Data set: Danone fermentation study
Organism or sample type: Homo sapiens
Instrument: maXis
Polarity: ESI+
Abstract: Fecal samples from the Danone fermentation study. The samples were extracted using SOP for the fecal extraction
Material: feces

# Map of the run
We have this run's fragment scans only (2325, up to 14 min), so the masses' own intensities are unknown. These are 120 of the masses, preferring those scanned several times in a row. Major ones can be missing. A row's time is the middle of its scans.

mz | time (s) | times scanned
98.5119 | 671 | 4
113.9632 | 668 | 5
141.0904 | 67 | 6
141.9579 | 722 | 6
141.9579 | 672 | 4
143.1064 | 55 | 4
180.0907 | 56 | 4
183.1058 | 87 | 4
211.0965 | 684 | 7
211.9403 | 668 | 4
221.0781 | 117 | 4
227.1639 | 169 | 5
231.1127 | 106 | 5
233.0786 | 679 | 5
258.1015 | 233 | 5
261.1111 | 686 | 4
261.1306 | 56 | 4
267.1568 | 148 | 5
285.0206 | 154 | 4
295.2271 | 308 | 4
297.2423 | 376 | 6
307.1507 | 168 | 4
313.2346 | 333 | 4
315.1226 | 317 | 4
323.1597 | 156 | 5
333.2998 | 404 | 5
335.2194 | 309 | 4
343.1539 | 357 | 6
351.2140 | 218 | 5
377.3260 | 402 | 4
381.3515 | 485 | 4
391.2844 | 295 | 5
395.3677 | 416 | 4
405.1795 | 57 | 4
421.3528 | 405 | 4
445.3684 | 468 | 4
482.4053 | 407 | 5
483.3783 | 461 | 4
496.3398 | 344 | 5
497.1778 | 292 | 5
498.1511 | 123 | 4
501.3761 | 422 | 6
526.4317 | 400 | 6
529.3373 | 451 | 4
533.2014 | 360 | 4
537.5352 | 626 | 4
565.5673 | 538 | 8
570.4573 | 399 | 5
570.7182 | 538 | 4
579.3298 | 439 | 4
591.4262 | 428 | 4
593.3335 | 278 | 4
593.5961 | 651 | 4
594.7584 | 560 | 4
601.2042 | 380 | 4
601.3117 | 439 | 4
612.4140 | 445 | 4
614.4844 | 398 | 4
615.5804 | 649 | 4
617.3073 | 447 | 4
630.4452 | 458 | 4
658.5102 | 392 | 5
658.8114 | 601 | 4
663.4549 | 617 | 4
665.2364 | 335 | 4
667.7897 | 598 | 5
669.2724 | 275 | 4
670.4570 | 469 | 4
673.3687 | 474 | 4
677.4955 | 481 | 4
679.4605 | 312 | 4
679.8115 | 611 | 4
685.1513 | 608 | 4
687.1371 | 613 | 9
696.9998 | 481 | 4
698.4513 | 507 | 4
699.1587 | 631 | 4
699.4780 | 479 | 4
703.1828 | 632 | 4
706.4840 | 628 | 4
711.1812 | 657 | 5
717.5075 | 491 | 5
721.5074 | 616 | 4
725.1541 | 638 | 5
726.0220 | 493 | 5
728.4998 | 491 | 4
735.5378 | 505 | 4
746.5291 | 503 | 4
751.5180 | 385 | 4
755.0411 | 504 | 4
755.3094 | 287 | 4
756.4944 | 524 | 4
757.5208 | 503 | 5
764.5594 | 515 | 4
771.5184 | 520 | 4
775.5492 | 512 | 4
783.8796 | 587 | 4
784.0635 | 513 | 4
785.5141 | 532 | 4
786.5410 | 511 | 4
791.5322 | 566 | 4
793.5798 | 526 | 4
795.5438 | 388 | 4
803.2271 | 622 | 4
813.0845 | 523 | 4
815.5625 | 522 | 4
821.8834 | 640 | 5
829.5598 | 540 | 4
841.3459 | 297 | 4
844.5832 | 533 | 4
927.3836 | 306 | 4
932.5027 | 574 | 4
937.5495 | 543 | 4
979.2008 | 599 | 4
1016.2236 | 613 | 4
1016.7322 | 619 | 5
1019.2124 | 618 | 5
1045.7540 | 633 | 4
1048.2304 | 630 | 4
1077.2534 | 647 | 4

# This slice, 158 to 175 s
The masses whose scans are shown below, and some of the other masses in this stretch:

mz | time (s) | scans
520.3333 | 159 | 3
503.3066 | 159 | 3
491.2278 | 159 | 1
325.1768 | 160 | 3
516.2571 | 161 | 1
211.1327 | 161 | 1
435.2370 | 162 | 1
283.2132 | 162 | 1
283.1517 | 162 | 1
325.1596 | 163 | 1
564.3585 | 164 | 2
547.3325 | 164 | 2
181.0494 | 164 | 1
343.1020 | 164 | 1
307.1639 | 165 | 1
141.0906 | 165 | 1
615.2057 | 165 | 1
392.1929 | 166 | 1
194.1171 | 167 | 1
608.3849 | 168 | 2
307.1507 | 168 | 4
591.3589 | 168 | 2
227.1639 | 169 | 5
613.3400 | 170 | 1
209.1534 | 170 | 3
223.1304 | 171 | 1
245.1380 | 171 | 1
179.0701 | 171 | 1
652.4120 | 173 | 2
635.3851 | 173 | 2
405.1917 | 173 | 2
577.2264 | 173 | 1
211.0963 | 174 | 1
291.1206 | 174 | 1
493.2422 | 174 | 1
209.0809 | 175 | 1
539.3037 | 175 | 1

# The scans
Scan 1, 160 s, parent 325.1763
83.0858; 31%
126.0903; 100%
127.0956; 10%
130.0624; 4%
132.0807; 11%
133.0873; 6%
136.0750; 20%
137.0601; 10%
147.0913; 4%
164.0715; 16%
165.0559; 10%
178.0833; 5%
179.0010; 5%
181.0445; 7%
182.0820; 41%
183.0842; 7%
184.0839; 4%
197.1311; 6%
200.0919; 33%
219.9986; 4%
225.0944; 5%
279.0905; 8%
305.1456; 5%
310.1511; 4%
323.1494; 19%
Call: C16H25N2O5+; most likely C16H24N2O5 as [M+H]+. No structure assigned. A better scan would help confirm this.
Annotated peaks:
  m/z 83.0858 C6H11+
  m/z 126.0903 C7H12NO+
  m/z 132.0807 C9H10N+
  m/z 136.0750 C8H10NO+
  m/z 137.0601 C8H9O2+
  m/z 147.0913 C9H11N2+
  m/z 182.0820 C9H12NO3+
  m/z 197.1311 C15H17+
  m/z 200.0919 C9H14NO4+

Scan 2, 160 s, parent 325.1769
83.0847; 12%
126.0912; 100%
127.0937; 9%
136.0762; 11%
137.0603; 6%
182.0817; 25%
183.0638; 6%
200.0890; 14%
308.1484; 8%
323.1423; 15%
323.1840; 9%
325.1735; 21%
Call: Tentative composition C16H25N2O5+.
Annotated peaks:
  m/z 83.0847 C6H11+
  m/z 126.0912 C7H12NO+
  m/z 136.0762 C8H10NO+
  m/z 137.0603 C8H9O2+
  m/z 182.0817 C9H12NO3+
  m/z 308.1484 C16H22NO5+ loss of NH3
  m/z 325.1735 precursor

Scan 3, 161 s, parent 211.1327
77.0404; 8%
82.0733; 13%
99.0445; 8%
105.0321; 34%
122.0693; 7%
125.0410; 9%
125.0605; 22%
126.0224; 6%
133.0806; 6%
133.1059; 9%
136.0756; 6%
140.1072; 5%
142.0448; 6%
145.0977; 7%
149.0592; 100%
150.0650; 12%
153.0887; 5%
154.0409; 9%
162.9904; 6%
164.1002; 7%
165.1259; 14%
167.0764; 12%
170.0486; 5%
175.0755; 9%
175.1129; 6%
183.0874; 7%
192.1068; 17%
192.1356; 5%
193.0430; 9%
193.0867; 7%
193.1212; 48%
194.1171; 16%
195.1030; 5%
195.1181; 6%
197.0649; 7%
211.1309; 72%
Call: Losses from the precursor: H2O to 193.1212, CH2O2 to 165.1259. Fragments with one fitting formula: 125.0605 C7H9O2+, 99.0445 C5H7O2+. No confident formula. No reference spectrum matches.

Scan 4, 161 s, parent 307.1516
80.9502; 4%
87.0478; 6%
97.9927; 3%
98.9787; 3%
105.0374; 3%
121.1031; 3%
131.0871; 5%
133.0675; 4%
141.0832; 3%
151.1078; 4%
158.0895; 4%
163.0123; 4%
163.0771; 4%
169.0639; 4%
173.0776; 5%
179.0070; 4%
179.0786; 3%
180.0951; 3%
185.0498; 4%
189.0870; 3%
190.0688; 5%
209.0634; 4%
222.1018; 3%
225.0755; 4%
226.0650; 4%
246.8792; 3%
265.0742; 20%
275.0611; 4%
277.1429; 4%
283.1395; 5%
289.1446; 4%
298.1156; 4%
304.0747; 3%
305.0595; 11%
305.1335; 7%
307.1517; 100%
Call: Tentative composition C15H24NaO5+.

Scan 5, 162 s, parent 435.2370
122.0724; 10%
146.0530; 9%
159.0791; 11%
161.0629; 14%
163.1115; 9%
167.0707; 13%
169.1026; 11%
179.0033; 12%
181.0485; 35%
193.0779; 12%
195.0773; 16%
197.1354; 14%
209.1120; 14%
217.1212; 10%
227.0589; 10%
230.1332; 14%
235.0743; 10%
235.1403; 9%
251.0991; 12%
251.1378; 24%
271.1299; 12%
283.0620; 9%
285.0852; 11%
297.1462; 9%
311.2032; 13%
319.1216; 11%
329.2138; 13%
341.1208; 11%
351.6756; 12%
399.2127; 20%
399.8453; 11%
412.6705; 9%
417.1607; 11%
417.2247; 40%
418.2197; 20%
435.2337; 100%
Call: Losses from the precursor: H2O to 417.2247. Fragments with one fitting formula: 167.0707 C9H11O3+. No confident formula. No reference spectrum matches.

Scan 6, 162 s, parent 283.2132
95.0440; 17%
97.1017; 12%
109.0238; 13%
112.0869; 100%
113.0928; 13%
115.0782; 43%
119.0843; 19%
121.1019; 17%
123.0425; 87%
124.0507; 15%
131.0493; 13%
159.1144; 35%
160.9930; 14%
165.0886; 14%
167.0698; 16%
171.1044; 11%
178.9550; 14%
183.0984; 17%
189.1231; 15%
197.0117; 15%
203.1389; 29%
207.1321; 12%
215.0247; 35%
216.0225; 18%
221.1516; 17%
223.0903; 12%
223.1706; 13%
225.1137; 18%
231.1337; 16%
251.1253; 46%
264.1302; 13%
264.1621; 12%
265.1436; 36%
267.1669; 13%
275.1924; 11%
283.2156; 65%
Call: Fragments with one fitting formula: 121.1019 C9H13+, 97.1017 C7H13+. No confident formula. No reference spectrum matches.

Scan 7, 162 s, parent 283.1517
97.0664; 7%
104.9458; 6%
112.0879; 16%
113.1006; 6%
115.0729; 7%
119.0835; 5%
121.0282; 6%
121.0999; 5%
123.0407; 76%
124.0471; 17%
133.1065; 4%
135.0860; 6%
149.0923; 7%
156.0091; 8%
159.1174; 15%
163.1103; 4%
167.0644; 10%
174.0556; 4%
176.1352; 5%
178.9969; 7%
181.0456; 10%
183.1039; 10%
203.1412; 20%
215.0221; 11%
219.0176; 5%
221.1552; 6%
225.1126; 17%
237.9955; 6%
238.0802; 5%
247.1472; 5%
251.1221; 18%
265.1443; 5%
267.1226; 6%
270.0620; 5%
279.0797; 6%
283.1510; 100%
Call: Fragments with one fitting formula: 159.1174 C12H15+. No confident formula. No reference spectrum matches.

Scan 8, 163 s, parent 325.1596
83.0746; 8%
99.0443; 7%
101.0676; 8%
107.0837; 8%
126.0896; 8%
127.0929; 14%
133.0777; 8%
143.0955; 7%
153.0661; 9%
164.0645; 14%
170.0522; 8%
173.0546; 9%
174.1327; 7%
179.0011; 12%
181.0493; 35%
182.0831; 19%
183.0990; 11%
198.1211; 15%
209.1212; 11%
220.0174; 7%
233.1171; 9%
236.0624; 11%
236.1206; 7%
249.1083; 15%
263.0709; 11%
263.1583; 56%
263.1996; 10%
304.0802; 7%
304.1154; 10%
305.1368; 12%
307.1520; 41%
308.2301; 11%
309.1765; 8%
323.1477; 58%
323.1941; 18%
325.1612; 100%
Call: Fragments with one fitting formula: 99.0443 C5H7O2+. No confident formula. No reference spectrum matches.

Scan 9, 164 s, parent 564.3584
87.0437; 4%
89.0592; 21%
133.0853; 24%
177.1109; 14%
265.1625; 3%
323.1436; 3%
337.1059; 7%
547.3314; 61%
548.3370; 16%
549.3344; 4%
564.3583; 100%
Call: [M+NH4]+ of C24H50O13: dodecaethylene glycol, OCCOCCOCCOCCOCCOCCOCCOCCOCCOCCOCCOCCO.
Annotated peaks:
  m/z 87.0437 C4H7O2+
  m/z 89.0592 C4H9O2+ from *CCOCCO
  m/z 133.0853 C6H13O3+ from *CCOCCOCCO
  m/z 177.1109 C8H17O4+ from *CCOCCOCCOCCO
  m/z 547.3314 C24H51O13+ loss of NH3
  m/z 564.3583 precursor
Structure candidates for C24H50O13 [M+NH4]+, most likely first:
  dodecaethylene glycol, OCCOCCOCCOCCOCCOCCOCCOCCOCCOCCOCCOCCO: 0.93
  not listed: 0.07

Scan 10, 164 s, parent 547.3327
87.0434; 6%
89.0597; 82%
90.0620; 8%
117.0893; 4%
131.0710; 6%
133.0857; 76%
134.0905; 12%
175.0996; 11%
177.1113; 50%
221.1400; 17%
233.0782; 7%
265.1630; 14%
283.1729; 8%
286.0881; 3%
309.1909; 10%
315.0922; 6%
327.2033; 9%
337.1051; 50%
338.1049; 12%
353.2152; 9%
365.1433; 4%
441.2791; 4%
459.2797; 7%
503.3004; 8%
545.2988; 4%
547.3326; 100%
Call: Elutes with scan 9, and the two masses fit one molecule, C24H50O13, as [M+NH4]+ there and [M+H]+ here. Tentatively dodecaethylene glycol, OCCOCCOCCOCCOCCOCCOCCOCCOCCOCCOCCOCCO (C24H50O13, [M+H]+). Likely class: Organooxygen compounds.
Annotated peaks:
  m/z 87.0434 C4H7O2+
  m/z 89.0597 C4H9O2+
  m/z 131.0710 C6H11O3+
  m/z 133.0857 C6H13O3+
  m/z 177.1113 C8H17O4+
  m/z 265.1630 C12H25O6+
  m/z 309.1909 C14H29O7+
  m/z 353.2152 C16H33O8+
  m/z 459.2797 C20H43O11+ loss of C4H8O2
  m/z 547.3326 precursor
Structure candidates for C24H50O13 [M+H]+, most likely first:
  dodecaethylene glycol, OCCOCCOCCOCCOCCOCCOCCOCCOCCOCCOCCOCCO: 0.68
  not listed: 0.32

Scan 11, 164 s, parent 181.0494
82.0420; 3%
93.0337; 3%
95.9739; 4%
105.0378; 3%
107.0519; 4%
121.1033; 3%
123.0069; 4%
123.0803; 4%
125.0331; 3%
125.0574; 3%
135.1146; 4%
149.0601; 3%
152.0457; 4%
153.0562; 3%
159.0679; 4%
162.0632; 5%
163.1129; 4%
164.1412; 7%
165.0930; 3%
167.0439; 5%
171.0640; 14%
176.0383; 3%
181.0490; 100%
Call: C9H9O4+; most likely C9H8O4 as [M+H]+. No structure assigned.

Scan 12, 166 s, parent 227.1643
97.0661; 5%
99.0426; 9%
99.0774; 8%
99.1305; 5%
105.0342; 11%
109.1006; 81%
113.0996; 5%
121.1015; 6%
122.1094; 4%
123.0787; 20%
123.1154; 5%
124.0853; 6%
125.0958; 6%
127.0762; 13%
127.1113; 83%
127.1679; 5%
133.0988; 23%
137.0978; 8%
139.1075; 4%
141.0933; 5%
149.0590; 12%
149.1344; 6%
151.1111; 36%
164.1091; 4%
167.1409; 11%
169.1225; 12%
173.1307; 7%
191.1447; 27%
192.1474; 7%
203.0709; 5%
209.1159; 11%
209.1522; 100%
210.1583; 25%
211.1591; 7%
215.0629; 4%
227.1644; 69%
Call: C13H23O3+; most likely C13H22O3 as [M+H]+. No structure assigned. A better scan would help confirm this.
Annotated peaks:
  m/z 105.0342 C7H5O+
  m/z 109.1006 C8H13+
  m/z 121.1015 C9H13+
  m/z 125.0958 C8H13O+
  m/z 127.1113 C8H15O+
  m/z 151.1111 C10H15O+ loss of C3H8O2
  m/z 169.1225 C10H17O2+ loss of C3H6O
  m/z 209.1522 C13H21O2+ loss of H2O
  m/z 227.1644 precursor

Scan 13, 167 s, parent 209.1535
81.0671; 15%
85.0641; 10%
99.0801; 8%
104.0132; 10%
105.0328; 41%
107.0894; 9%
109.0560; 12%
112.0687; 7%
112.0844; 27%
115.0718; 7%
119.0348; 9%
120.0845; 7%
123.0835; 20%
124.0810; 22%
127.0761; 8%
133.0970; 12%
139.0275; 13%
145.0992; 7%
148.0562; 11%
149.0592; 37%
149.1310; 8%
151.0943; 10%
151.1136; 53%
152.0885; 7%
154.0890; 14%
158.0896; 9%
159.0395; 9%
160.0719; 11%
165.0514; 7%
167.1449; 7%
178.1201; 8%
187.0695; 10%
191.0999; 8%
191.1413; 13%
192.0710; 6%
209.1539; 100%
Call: Elutes with scan 12, and the two masses fit one molecule, C13H22O3, as [M+H]+ there and [M+H-H2O]+ here. So this ion is probably C13H21O2+.

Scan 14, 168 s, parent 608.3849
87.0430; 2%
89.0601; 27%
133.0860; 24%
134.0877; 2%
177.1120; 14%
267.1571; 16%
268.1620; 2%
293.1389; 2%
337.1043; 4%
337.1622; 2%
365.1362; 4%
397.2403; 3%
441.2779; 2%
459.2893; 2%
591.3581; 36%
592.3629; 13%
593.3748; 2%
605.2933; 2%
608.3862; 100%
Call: [M+NH4]+ of C26H54O14, probably HO-PEG13-OH, OCCOCCOCCOCCOCCOCCOCCOCCOCCOCCOCCOCCOCCO. Likely class: Organooxygen compounds.
Annotated peaks:
  m/z 87.0430 C4H7O2+
  m/z 89.0601 C4H9O2+ from *CCOCCO
  m/z 133.0860 C6H13O3+ from *CCOCCOCCO
  m/z 177.1120 C8H17O4+ from *CCOCCOCCOCCO
  m/z 293.1389 C16H21O5+
  m/z 591.3581 C26H55O14+ loss of NH3
  m/z 608.3862 precursor
Structure candidates for C26H54O14 [M+NH4]+, most likely first:
  HO-PEG13-OH, OCCOCCOCCOCCOCCOCCOCCOCCOCCOCCOCCOCCOCCO: 0.80
  not listed: 0.20

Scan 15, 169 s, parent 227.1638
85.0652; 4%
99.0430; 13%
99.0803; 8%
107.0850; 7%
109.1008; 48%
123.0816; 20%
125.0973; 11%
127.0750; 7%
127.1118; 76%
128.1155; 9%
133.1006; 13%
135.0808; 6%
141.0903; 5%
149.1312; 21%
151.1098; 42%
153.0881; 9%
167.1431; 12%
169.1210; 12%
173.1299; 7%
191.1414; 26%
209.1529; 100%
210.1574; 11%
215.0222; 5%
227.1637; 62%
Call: C13H23O3+; most likely C13H22O3 as [M+H]+. No structure assigned.
Annotated peaks:
  m/z 85.0652 C5H9O+
  m/z 99.0430 C5H7O2+
  m/z 99.0803 C6H11O+
  m/z 107.0850 C8H11+
  m/z 109.1008 C8H13+
  m/z 127.0750 C7H11O2+
  m/z 127.1118 C8H15O+
  m/z 133.1006 C10H13+
  m/z 141.0903 C8H13O2+ loss of C5H10O
  m/z 167.1431 C11H19O+ loss of C2H4O2
  m/z 209.1529 C13H21O2+ loss of H2O
  m/z 227.1637 precursor
Structure candidates for C13H22O3 [M+H]+, most likely first:
  6,6-dimethyl-2,5,10-undecanetrione, CC(=O)CCCC(C)(C)C(=O)CCC(C)=O: 0.19
  not listed: 0.81

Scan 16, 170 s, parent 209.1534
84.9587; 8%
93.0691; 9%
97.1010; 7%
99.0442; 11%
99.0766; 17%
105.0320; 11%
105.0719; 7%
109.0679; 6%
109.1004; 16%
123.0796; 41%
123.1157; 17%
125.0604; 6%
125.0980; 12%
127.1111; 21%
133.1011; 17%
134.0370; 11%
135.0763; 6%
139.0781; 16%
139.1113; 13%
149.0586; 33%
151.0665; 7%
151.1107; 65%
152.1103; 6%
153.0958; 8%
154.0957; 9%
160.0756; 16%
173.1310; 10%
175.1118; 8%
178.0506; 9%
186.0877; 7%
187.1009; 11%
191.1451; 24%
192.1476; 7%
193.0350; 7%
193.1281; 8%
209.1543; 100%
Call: Elutes with scan 12, and the two masses fit one molecule, C13H22O3, as [M+H]+ there and [M+H-H2O]+ here. The ion is then C13H21O2+.

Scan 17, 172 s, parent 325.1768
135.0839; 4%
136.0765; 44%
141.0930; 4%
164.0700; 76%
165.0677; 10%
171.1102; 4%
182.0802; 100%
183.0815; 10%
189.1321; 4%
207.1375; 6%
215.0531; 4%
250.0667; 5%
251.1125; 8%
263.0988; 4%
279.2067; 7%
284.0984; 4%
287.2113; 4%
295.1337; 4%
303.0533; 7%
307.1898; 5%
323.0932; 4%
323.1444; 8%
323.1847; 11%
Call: Tentative composition C16H25N2O5+. The call may need more than this one scan.
Annotated peaks:
  m/z 136.0765 C8H10NO+
  m/z 164.0700 C9H10NO2+
  m/z 182.0802 C9H12NO3+
  m/z 207.1375 C13H19O2+

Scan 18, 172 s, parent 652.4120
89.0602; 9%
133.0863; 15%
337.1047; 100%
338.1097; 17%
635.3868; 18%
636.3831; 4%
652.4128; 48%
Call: Tentative composition C28H62NO15+.

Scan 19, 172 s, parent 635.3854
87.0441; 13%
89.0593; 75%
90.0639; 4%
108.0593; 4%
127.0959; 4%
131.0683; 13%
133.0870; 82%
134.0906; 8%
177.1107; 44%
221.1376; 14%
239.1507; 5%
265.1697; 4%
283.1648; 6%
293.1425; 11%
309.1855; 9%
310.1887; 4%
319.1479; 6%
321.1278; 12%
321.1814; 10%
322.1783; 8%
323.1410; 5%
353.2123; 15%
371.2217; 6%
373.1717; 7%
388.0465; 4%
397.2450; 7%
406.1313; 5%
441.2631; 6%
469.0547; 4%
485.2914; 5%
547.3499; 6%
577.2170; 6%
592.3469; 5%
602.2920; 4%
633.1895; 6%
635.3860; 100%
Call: Tentative composition C28H59O15+. A better scan would help confirm this.

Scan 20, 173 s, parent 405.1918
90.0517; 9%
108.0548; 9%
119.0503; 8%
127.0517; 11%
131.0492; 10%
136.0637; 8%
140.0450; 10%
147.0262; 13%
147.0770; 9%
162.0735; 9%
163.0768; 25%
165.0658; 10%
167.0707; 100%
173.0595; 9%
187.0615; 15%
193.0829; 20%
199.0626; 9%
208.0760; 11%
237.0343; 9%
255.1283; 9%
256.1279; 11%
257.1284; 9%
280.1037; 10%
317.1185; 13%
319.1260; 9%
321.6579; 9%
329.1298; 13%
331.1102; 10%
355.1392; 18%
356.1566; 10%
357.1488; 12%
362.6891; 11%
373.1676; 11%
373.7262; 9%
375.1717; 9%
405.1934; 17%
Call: Composition C22H29O7+; not identified further. A better scan would help confirm this.

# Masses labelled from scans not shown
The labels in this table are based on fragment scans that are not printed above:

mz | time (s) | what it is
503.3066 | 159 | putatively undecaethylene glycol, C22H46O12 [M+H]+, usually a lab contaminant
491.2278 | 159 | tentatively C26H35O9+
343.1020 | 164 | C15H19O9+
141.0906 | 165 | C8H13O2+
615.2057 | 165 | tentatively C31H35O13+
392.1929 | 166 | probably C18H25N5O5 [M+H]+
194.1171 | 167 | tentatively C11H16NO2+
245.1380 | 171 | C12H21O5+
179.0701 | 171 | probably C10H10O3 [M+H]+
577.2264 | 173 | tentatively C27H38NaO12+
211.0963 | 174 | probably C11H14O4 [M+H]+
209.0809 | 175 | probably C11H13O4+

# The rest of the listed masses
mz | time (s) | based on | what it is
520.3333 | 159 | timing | probably [M+NH4]+ of the molecule that gives 503.3066 (putatively undecaethylene glycol), usually a lab contaminant
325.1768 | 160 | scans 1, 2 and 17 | probably C16H24N2O5 [M+H]+
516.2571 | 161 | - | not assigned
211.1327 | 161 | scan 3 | not assigned
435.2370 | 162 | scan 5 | not assigned
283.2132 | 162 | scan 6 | not assigned
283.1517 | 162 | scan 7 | not assigned
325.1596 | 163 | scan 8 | not assigned
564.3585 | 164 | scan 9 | dodecaethylene glycol, C24H50O13 [M+NH4]+, usually a lab contaminant
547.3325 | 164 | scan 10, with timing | probably [M+H]+ of the molecule that gives 564.3585 (dodecaethylene glycol), usually a lab contaminant
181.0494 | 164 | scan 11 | probably C9H8O4 [M+H]+
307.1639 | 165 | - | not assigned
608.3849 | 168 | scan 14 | likely HO-PEG13-OH, C26H54O14 [M+NH4]+, usually a lab contaminant
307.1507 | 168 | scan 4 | tentatively C15H24NaO5+
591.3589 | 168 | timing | probably [M+H]+ of the molecule that gives 608.3849 (likely HO-PEG13-OH), usually a lab contaminant
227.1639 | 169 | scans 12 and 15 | probably C13H22O3 [M+H]+
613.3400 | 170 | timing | probably [M+Na]+ of the molecule that gives 608.3849 (likely HO-PEG13-OH), usually a lab contaminant
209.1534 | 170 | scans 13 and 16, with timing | probably [M+H-H2O]+ of the molecule that gives 227.1639 (C13H22O3)
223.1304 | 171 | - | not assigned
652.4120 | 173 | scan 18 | tentatively C28H62NO15+, in a PEG-type series, so probably a contaminant
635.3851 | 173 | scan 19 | tentatively C28H59O15+, in a PEG-type series, so probably a contaminant
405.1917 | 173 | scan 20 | probably C22H29O7+
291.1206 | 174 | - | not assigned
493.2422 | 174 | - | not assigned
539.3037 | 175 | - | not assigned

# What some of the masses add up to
- At 159 s, 2 masses probably come from one molecule, putatively undecaethylene glycol (C22H46O12), usually a lab contaminant: 503.3066 [M+H]+ and 520.3333 [M+NH4]+.
- At 164 s, 2 masses probably come from one molecule, dodecaethylene glycol (C24H50O13), usually a lab contaminant: 564.3585 [M+NH4]+ and 547.3325 [M+H]+.
- At 168 s, 3 masses probably come from one molecule, likely HO-PEG13-OH (C26H54O14), usually a lab contaminant: 608.3849 [M+NH4]+, 591.3589 [M+H]+ and 613.3400 [M+Na]+.
- At 169 s, 2 masses probably come from one molecule, C13H22O3: 227.1639 [M+H]+ and 209.1534 [M+H-H2O]+.